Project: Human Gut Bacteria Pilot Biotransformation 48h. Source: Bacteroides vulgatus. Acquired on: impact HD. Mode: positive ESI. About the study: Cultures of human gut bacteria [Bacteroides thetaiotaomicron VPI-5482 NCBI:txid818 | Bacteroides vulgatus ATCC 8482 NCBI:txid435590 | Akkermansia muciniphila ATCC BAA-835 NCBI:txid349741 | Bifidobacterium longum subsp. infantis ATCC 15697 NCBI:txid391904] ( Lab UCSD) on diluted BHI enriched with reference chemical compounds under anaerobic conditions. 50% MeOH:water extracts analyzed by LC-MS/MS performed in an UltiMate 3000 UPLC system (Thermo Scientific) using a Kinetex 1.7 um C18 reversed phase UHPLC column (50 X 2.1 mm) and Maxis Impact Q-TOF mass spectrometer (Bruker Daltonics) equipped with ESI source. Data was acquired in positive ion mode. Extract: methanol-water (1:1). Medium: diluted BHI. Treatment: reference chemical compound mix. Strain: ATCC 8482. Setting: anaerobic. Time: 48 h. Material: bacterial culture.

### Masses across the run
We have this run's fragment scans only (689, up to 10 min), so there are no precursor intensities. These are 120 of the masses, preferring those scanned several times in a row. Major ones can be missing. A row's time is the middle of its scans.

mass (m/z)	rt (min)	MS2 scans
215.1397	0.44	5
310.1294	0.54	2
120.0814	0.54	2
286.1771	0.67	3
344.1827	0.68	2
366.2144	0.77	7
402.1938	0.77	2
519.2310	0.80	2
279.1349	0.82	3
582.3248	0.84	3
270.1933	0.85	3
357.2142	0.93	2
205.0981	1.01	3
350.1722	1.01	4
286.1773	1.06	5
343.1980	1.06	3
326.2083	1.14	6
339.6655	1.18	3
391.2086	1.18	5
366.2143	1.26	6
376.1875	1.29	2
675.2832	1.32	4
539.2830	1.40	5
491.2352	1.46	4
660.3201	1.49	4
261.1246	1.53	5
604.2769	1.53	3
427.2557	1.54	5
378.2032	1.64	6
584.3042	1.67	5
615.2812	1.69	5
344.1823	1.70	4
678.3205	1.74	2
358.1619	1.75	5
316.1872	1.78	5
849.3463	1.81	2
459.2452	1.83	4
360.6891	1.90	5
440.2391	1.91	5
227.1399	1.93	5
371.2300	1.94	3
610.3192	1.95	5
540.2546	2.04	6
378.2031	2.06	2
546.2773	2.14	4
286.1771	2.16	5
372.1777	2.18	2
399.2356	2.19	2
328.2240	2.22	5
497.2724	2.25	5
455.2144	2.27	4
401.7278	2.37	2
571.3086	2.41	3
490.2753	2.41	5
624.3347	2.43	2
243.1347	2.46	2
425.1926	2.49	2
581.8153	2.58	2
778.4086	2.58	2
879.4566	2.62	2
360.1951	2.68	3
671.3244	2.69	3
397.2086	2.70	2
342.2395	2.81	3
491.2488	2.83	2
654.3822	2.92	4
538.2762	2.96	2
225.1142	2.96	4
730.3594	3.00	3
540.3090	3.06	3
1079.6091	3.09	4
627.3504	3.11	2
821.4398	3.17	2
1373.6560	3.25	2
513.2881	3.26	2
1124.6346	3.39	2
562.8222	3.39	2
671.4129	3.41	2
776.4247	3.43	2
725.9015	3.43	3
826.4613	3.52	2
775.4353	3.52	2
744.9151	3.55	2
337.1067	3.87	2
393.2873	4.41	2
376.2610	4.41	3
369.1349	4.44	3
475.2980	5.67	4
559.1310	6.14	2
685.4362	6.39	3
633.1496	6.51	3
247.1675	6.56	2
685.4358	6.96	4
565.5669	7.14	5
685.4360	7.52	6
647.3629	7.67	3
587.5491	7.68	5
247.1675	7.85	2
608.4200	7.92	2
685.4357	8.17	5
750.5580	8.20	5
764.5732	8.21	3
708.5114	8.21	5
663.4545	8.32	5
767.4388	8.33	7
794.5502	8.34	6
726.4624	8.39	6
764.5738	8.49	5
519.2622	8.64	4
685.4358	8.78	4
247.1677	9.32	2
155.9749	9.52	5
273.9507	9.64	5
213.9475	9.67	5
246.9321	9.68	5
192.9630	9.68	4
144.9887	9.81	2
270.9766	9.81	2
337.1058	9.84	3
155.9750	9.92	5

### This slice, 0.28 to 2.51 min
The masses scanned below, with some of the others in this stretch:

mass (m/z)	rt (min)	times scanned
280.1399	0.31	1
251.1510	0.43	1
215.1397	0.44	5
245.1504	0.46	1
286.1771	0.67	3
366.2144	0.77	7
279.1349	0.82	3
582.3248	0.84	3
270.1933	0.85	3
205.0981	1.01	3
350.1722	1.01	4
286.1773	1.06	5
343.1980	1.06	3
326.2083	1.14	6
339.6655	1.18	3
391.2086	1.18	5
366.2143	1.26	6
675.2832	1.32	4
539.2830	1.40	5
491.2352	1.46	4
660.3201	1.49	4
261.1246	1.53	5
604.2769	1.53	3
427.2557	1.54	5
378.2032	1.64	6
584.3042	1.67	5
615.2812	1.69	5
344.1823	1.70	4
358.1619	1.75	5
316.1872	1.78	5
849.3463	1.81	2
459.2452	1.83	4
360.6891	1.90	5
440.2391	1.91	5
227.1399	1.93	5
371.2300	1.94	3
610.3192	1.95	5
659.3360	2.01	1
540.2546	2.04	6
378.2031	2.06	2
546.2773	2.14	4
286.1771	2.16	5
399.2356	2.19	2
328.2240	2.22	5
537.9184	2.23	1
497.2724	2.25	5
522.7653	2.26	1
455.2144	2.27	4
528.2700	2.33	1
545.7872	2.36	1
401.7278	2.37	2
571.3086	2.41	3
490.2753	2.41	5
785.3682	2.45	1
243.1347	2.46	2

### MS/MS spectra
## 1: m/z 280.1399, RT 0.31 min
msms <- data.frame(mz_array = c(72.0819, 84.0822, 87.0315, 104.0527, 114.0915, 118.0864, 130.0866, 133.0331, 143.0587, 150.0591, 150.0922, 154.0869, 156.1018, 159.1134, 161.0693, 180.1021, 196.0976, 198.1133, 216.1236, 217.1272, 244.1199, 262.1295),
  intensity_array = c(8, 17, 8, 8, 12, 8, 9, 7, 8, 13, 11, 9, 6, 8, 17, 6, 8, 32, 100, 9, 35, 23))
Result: C11H22NO7+; most likely C11H21NO7 as [M+H]+. No structure assigned. (p = 0.97). Class: Carboxylic acids and derivatives.
Ranked candidates for C11H21NO7 [M+H]+:
- CC(C)C(NCC(=O)C(O)C(O)C(O)CO)C(=O)O: 0.22
- N-(1-Deoxy-1-fructosyl)valine, CC(C)C(NCC1(O)OC(CO)C(O)C1O)C(=O)O: 0.20
- N-(1-deoxy-fructopyranos-1-yl)-valine betaine, CC(C)C(NCC1(O)OCC(O)C(O)C1O)C(=O)O: 0.19
- CC(C)C(NC(C=O)C(O)C(O)C(O)CO)C(=O)O: 0.08
- none of these: 0.31
Peaks:
- 72.0819: C4H10N+
- 84.0822: C5H10N+
- 114.0915: C6H12NO+
- 118.0864: C5H12NO2+
- 130.0866: C6H12NO2+
- 150.0922: C9H12NO+
- 154.0869: C8H12NO2+
- 156.1018: C8H14NO2+
- 180.1021: C10H14NO2+
- 196.0976: C10H14NO3+
- 198.1133: C10H16NO3+
- 216.1236: C10H18NO4+ loss of CH2O2 + H2O
- 244.1199: C11H18NO5+ loss of 2 H2O
- 262.1295: C11H20NO6+ loss of H2O

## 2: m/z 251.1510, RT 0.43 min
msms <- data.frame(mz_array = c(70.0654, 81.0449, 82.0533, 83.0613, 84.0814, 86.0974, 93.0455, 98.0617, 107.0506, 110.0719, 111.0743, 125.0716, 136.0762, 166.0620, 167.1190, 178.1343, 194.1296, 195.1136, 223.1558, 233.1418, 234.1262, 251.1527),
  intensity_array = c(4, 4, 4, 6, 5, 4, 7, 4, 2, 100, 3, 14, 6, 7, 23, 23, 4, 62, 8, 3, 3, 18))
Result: C12H19N4O2+; most likely C12H18N4O2 as [M+H]+. No structure assigned. (p = 0.84). Class: Carboxylic acids and derivatives.
Ranked candidates for C12H18N4O2 [M+H]+:
- Cyclo(histidyl-leucyl), CC(C)CC1NC(=O)C(Cc2cnc[nH]2)NC1=O: 0.37
- none of these: 0.63
Peaks:
- 83.0613: C4H7N2+
- 84.0814: C5H10N+
- 93.0455: C5H5N2+
- 110.0719: C5H8N3+
- 125.0716: C6H9N2O+
- 136.0762: C8H10NO+
- 166.0620: C7H8N3O2+ loss of C5H11N
- 167.1190: C9H15N2O+ loss of C3H4N2O
- 178.1343: C10H16N3+ loss of C2H3NO2
- 195.1136: C10H15N2O2+ loss of C2H4N2
- 223.1558: C11H19N4O+ loss of CO
- 251.1527: C12H19N4O2+ precursor

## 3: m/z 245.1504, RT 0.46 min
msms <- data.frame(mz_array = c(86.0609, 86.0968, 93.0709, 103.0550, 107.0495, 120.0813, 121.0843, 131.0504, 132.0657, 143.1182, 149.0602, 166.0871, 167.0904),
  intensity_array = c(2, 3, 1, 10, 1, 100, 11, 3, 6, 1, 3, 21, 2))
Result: Ion formula C11H21N2O4+; adduct and structure open. (p = 0.99). Class: Carboxylic acids and derivatives.
Peaks:
- 103.0550: C8H7+
- 120.0813: C8H10N+
- 132.0657: C5H10NO3+
- 166.0871: C9H12NO2+

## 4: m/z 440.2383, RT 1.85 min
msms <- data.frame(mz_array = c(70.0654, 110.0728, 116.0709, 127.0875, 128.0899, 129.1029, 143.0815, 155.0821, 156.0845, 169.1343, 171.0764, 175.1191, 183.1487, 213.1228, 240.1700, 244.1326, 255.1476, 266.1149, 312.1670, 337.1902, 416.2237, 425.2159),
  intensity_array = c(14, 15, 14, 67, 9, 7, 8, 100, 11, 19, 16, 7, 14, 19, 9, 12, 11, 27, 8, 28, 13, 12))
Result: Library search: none. No confident formula. Small ions: 169.1343 C9H17N2O+, 155.0821 C7H11N2O2+, 129.1029 C6H13N2O+, 127.0875 C6H11N2O+, 116.0709 C5H10NO2+, 70.0654 C4H8N+.

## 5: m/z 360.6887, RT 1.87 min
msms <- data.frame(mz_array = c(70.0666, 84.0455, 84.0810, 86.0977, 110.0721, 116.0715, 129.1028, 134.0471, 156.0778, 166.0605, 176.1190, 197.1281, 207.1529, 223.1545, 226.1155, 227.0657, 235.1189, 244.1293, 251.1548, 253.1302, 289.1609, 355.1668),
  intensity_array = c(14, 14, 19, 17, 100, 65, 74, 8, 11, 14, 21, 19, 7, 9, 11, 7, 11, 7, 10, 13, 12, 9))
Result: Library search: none. No confident formula. Small ions: 156.0778 C6H10N3O2+, 134.0471 C5H4N5+, 129.1028 C6H13N2O+, 116.0715 C5H10NO2+, 110.0721 C5H8N3+, 84.0810 C5H10N+. Often a marker: 110.0721 (histidine immonium), 84.0810 (lysine or pipecolate immonium); isomers are possible.

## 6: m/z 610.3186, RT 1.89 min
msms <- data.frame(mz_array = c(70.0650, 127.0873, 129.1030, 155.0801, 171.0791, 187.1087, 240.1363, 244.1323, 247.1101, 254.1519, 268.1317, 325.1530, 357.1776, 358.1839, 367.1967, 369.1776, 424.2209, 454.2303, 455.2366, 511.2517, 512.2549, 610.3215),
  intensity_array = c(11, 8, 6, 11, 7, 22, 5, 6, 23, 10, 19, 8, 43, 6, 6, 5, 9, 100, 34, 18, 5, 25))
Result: Best ion formula, uncertain: C27H44N7O9+. (p = 0.70).
Peaks:
- 70.0650: C4H8N+
- 127.0873: C6H11N2O+
- 129.1030: C6H13N2O+
- 155.0801: C5H9N5O+•
- 187.1087: C8H15N2O3+
- 240.1363: C11H18N3O3+
- 244.1323: C11H14N7+
- 254.1519: C12H20N3O3+
- 268.1317: C13H14N7+
- 325.1530: C14H21N4O5+
- 424.2209: C19H30N5O6+
- 454.2303: C20H32N5O7+
- 511.2517: C22H35N6O8+ loss of C5H9NO
- 610.3215: C27H44N7O9+ precursor

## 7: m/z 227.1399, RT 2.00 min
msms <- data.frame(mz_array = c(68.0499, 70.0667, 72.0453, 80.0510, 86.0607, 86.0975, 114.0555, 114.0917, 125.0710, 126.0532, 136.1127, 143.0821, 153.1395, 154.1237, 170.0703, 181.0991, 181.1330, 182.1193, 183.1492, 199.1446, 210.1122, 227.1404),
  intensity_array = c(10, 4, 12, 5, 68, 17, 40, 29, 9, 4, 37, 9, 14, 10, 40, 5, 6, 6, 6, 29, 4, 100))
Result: Likely cyclo(L-Leu-L-4-Hyp), CC(C)CC1NC(=O)C2CC(O)CN2C1=O or a close isomer (C11H18N2O3, [M+H]+). (p = 0.74). Class: Carboxylic acids and derivatives.
Ranked candidates for C11H18N2O3 [M+H]+:
- cyclo(L-Leu-L-4-Hyp), CC(C)CC1NC(=O)C2CC(O)CN2C1=O: 0.47
- CCC(C)C1NC(=O)C2CC(O)CN2C1=O: 0.04
- CC(C)CC1NC(=O)C2C(O)CCN2C1=O: 0.04
- none of these: 0.45
Peaks:
- 68.0499: C4H6N+
- 72.0453: C3H6NO+
- 86.0607: C4H8NO+
- 86.0975: C5H12N+
- 114.0555: C5H8NO2+
- 114.0917: C6H12NO+
- 125.0710: C6H9N2O+
- 136.1127: C9H14N+ loss of C2H5NO3
- 143.0821: C6H11N2O2+ loss of C5H8O
- 153.1395: C9H17N2+ loss of C2H2O3
- 154.1237: C9H16NO+ loss of C2H3NO2
- 170.0703: C7H10N2O3+•
- 182.1193: C10H16NO2+ loss of CH3NO
- 183.1492: C10H19N2O+ loss of CO2
- 199.1446: C10H19N2O2+ loss of CO
- 227.1404: C11H19N2O3+ precursor

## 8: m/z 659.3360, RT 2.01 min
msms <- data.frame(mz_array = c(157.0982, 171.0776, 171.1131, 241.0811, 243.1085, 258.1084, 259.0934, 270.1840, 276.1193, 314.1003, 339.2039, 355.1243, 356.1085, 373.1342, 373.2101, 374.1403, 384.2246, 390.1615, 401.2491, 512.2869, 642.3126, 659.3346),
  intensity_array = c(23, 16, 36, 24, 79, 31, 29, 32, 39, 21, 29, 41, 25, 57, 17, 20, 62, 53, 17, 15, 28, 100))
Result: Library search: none. No confident formula. Small ions: 171.0776 C7H11N2O3+, 157.0982 C7H13N2O2+.

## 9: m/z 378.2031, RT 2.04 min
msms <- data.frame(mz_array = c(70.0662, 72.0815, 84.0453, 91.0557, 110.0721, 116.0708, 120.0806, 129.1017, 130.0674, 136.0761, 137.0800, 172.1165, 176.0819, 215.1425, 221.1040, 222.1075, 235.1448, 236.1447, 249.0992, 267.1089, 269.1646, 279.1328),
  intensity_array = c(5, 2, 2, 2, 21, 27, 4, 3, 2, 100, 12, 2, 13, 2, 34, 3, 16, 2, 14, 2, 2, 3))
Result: [M+H]+ of C19H27N3O5; a weak lead is Tyr-Val-Pro, CC(C)C(NC(=O)C(N)Cc1ccc(O)cc1)C(=O)N1CCCC1C(=O)O or something close to it. (p = 0.52). Class: Carboxylic acids and derivatives.
Peaks:
- 70.0662: C4H8N+
- 110.0721: C5H8N3+
- 116.0708: C5H10NO2+
- 136.0761: C8H10NO+
- 176.0819: C9H10N3O+
- 235.1448: C13H19N2O2+

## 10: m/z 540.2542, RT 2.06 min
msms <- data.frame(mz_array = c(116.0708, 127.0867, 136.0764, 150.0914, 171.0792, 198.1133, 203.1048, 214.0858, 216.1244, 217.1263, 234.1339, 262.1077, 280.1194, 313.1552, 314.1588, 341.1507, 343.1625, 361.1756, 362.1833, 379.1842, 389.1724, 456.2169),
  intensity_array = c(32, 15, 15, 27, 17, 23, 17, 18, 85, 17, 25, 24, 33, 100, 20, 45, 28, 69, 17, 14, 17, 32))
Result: C25H38N3O10+; most likely C25H37N3O10 as [M+H]+. No structure assigned. (p = 0.87).
Ranked candidates for C25H37N3O10 [M+H]+:
- CC(C)C(NCC(=O)C(O)C(O)C(O)CO)C(=O)NC(Cc1ccc(O)cc1)C(=O)N1CCCC1C(=O)O (in silico): 0.17
- CC(C)C(NC(=O)C(Cc1ccc(O)cc1)NCC(=O)C(O)C(O)C(O)CO)C(=O)N1CCCC1C(=O)O (in silico): 0.04
- none of these: 0.79
Peaks:
- 116.0708: C5H10NO2+
- 127.0867: C6H11N2O+
- 136.0764: C8H10NO+
- 150.0914: C9H12NO+
- 171.0792: C10H9N3+•
- 198.1133: C10H16NO3+
- 216.1244: C10H18NO4+
- 234.1339: C10H20NO5+
- 262.1077: C14H16NO4+
- 280.1194: C14H18NO5+
- 313.1552: C18H21N2O3+
- 343.1625: C13H27O10+
- 361.1756: C16H27NO8+•
- 362.1833: C16H28NO8+
- 389.1724: C20H25N2O6+
- 456.2169: C24H30N3O6+

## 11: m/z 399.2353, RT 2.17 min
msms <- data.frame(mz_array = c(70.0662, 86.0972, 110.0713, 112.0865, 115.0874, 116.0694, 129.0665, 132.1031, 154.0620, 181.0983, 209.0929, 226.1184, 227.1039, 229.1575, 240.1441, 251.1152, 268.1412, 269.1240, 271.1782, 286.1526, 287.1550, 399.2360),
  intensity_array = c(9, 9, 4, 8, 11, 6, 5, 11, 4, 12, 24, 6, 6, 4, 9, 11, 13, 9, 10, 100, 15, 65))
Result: C17H31N6O5+; most likely C17H30N6O5 as [M+H]+. No structure assigned. (p = 0.78).
Peaks:
- 70.0662: C4H8N+
- 86.0972: C5H12N+
- 110.0713: C5H8N3+
- 112.0865: C5H10N3+
- 115.0874: C5H11N2O+
- 129.0665: C5H9N2O2+
- 132.1031: C6H14NO2+
- 154.0620: C6H8N3O2+
- 181.0983: C9H13N2O2+
- 209.0929: C10H13N2O3+
- 227.1039: C10H15N2O4+
- 251.1152: C11H15N4O3+
- 268.1412: C11H18N5O3+
- 271.1782: C12H23N4O3+
- 286.1526: C11H20N5O4+
- 399.2360: C17H31N6O5+ precursor

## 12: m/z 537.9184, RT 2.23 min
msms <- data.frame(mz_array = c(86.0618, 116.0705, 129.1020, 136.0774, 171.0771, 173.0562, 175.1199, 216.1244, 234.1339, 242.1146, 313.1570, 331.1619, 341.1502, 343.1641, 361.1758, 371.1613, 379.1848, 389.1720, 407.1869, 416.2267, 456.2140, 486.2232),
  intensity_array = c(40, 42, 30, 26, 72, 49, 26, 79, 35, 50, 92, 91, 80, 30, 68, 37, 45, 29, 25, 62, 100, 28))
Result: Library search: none. No confident formula. Small ions: 173.0562 C6H9N2O4+, 171.0771 C7H11N2O3+.

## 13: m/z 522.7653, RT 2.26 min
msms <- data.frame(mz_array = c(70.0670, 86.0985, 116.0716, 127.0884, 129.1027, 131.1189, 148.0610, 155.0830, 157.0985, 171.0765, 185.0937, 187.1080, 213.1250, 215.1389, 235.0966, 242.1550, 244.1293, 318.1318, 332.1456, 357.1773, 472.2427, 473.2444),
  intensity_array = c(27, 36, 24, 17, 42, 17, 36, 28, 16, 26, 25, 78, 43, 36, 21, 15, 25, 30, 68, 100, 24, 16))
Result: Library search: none. No confident formula. Small ions: 157.0985 C7H13N2O2+, 131.1189 C6H15N2O+, 129.1027 C6H13N2O+, 116.0716 C5H10NO2+.

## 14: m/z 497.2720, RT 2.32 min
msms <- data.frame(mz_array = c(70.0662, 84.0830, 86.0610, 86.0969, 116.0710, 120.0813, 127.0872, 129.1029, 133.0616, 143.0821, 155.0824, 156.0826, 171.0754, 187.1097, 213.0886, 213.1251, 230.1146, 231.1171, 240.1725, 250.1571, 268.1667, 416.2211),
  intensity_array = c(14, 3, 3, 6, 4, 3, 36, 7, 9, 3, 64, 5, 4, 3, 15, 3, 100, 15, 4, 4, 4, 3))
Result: [M+H]+ of C22H36N6O7; a weak lead is CCC(C)C(NC(=O)C1CCCN1C(=O)CN)C(=O)N1CCCC1C(=O)NC(CC(N)=O)C(=O)O or something close to it. (p = 0.52). Class: Polypeptides.
Peaks:
- 70.0662: C4H8N+
- 86.0969: C5H12N+
- 116.0710: C5H10NO2+
- 127.0872: C6H11N2O+
- 129.1029: C6H13N2O+
- 133.0616: C4H9N2O3+
- 155.0824: C7H11N2O2+
- 230.1146: C9H16N3O4+
- 250.1571: C13H20N3O2+

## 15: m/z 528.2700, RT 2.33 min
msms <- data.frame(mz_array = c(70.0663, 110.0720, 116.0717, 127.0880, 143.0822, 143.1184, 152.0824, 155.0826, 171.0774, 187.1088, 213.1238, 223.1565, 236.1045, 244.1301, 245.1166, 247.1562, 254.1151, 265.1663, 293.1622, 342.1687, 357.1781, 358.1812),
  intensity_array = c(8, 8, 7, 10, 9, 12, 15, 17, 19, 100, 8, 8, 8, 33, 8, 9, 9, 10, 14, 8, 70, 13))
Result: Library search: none. Candidate ion formulas, none certain: C26H39N3NaO7+, score 0.15. Small ions: 171.0774 C7H11N2O3+, 155.0826 C7H11N2O2+, 152.0824 C7H10N3O+, 143.1184 C7H15N2O+, 143.0822 C6H11N2O2+, 116.0717 C5H10NO2+, 110.0720 C5H8N3+.

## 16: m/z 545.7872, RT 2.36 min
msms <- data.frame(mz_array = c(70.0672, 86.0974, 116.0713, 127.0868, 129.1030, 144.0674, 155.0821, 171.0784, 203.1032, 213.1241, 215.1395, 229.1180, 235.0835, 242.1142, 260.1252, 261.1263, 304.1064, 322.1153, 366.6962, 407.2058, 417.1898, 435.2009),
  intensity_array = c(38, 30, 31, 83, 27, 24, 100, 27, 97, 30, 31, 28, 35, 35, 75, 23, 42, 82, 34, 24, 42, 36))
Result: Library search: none. No confident formula. Small ions: 155.0821 C7H11N2O2+, 129.1030 C6H13N2O+, 127.0868 C6H11N2O+, 116.0713 C5H10NO2+, 86.0974 C5H12N+. Often a marker: 86.0974 (leucine or isoleucine immonium); isomers are possible.

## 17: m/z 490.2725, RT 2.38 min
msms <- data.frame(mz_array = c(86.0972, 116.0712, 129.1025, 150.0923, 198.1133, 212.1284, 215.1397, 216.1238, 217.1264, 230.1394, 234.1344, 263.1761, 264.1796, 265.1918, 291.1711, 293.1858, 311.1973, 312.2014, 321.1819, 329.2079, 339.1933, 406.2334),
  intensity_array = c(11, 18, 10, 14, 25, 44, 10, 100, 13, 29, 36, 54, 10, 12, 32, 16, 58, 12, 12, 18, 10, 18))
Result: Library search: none. No confident formula. Small ions: 150.0923 C9H12NO+, 129.1025 C6H13N2O+, 116.0712 C5H10NO2+, 86.0972 C5H12N+.

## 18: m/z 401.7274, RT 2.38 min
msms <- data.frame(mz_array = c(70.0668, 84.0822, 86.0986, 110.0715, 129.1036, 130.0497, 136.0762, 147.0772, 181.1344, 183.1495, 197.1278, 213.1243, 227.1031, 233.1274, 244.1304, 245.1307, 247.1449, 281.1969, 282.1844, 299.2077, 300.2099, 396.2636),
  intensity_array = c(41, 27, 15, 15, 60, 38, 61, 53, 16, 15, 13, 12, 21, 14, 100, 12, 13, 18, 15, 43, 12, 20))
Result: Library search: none. No confident formula. Small ions: 147.0772 C5H11N2O3+, 136.0762 C8H10NO+, 110.0715 C5H8N3+. Often a marker: 136.0762 (tyrosine immonium), 110.0715 (histidine immonium); isomers are possible.

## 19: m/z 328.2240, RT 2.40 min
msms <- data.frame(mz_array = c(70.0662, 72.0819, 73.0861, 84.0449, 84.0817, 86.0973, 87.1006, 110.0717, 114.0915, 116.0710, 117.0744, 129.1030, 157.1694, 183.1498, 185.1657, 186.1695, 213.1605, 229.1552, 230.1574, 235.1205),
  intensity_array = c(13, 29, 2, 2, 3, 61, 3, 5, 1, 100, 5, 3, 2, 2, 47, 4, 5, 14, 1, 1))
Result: C16H30N3O4+; most likely C16H29N3O4 as [M+H]+. No structure assigned. (p = 0.99). Class: Carboxylic acids and derivatives.
Ranked candidates for C16H29N3O4 [M+H]+:
- Ile-Val-Pro, CCC(C)C(N)C(=O)NC(C(=O)N1CCCC1C(=O)O)C(C)C: 0.10
- Val-Ile-Pro, CCC(C)C(NC(=O)C(N)C(C)C)C(=O)N1CCCC1C(=O)O: 0.08
- Leu-Val-Pro, CC(C)CC(N)C(=O)NC(C(=O)N1CCCC1C(=O)O)C(C)C: 0.06
- Val-Leu-Pro, CC(C)CC(NC(=O)C(N)C(C)C)C(=O)N1CCCC1C(=O)O: 0.04
- none of these: 0.72
Peaks:
- 70.0662: C4H8N+
- 72.0819: C4H10N+
- 86.0973: C5H12N+
- 110.0717: C5H8N3+
- 116.0710: C5H10NO2+
- 185.1657: C10H21N2O+
- 213.1605: C11H21N2O2+
- 229.1552: C11H21N2O3+ loss of C5H9NO

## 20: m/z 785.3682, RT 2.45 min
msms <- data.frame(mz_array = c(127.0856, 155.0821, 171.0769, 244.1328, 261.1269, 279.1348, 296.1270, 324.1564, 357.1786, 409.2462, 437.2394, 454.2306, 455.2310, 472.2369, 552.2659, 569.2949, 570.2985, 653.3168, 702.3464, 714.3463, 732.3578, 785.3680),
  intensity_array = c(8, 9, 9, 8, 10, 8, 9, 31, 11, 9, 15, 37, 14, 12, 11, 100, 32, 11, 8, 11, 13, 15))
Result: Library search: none. No confident formula. Small ions: 171.0769 C7H11N2O3+, 155.0821 C7H11N2O2+.

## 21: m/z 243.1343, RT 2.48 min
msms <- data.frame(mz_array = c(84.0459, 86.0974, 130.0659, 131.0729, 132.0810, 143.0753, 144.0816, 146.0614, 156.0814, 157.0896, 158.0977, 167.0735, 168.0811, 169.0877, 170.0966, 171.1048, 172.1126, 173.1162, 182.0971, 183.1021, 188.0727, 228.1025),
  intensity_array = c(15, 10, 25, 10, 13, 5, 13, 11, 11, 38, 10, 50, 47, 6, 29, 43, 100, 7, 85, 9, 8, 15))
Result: Ion formula C11H19N2O4+; adduct and structure open. A better scan would help confirm this. Some main peaks are unassigned, so the spectrum may be mixed.

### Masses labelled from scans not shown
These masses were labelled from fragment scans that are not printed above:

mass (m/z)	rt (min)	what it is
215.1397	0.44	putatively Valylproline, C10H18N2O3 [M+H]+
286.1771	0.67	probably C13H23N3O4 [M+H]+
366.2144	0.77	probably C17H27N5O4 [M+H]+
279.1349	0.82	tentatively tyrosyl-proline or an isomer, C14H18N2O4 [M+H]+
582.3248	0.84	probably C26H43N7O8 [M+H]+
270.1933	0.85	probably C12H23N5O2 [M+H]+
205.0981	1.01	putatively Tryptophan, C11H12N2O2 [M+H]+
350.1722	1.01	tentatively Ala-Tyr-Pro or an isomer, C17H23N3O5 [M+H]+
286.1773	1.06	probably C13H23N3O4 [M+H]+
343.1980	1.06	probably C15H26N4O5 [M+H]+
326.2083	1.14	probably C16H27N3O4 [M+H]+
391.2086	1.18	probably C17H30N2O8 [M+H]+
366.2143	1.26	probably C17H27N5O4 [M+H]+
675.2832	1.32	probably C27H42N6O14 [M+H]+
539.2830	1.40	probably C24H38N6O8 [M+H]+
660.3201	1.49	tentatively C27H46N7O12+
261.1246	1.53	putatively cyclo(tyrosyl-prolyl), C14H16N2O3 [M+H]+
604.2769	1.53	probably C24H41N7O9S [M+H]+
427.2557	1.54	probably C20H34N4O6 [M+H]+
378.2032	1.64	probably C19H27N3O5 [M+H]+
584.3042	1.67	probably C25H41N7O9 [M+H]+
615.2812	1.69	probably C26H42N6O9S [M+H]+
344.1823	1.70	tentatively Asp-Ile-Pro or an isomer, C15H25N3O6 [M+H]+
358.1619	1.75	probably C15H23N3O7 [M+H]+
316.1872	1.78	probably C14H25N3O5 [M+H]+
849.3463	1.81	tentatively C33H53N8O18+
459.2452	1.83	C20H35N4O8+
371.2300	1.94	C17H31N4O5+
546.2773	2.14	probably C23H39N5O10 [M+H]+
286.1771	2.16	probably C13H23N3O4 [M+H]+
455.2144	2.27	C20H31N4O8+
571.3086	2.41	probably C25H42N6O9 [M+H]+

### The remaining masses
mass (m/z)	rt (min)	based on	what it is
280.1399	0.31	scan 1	probably C11H21NO7 [M+H]+
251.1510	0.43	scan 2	probably C12H18N4O2 [M+H]+
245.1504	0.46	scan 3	C11H21N2O4+
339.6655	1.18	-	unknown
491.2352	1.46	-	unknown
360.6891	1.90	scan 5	unknown
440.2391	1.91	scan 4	unknown
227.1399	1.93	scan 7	likely cyclo(L-Leu-L-4-Hyp) or an isomer, C11H18N2O3 [M+H]+
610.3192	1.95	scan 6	tentatively C27H44N7O9+
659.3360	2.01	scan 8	unknown
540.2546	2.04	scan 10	probably C25H37N3O10 [M+H]+
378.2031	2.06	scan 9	tentatively Tyr-Val-Pro or an isomer, C19H27N3O5 [M+H]+
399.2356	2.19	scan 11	probably C17H30N6O5 [M+H]+
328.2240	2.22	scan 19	probably C16H29N3O4 [M+H]+
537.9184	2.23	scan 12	unknown
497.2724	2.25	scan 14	tentatively CCC(C)C(NC(=O)C1CCCN1C(=O)CN)C(=O)N1CCCC1C(=O)NC(CC(N)=O)C(=O)O or an isomer, C22H36N6O7 [M+H]+
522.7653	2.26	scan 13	unknown
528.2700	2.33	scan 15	unknown
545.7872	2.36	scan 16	unknown
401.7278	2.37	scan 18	unknown
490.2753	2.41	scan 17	unknown
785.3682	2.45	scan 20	unknown
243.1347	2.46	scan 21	probably C11H19N2O4+ (the spectrum may be mixed)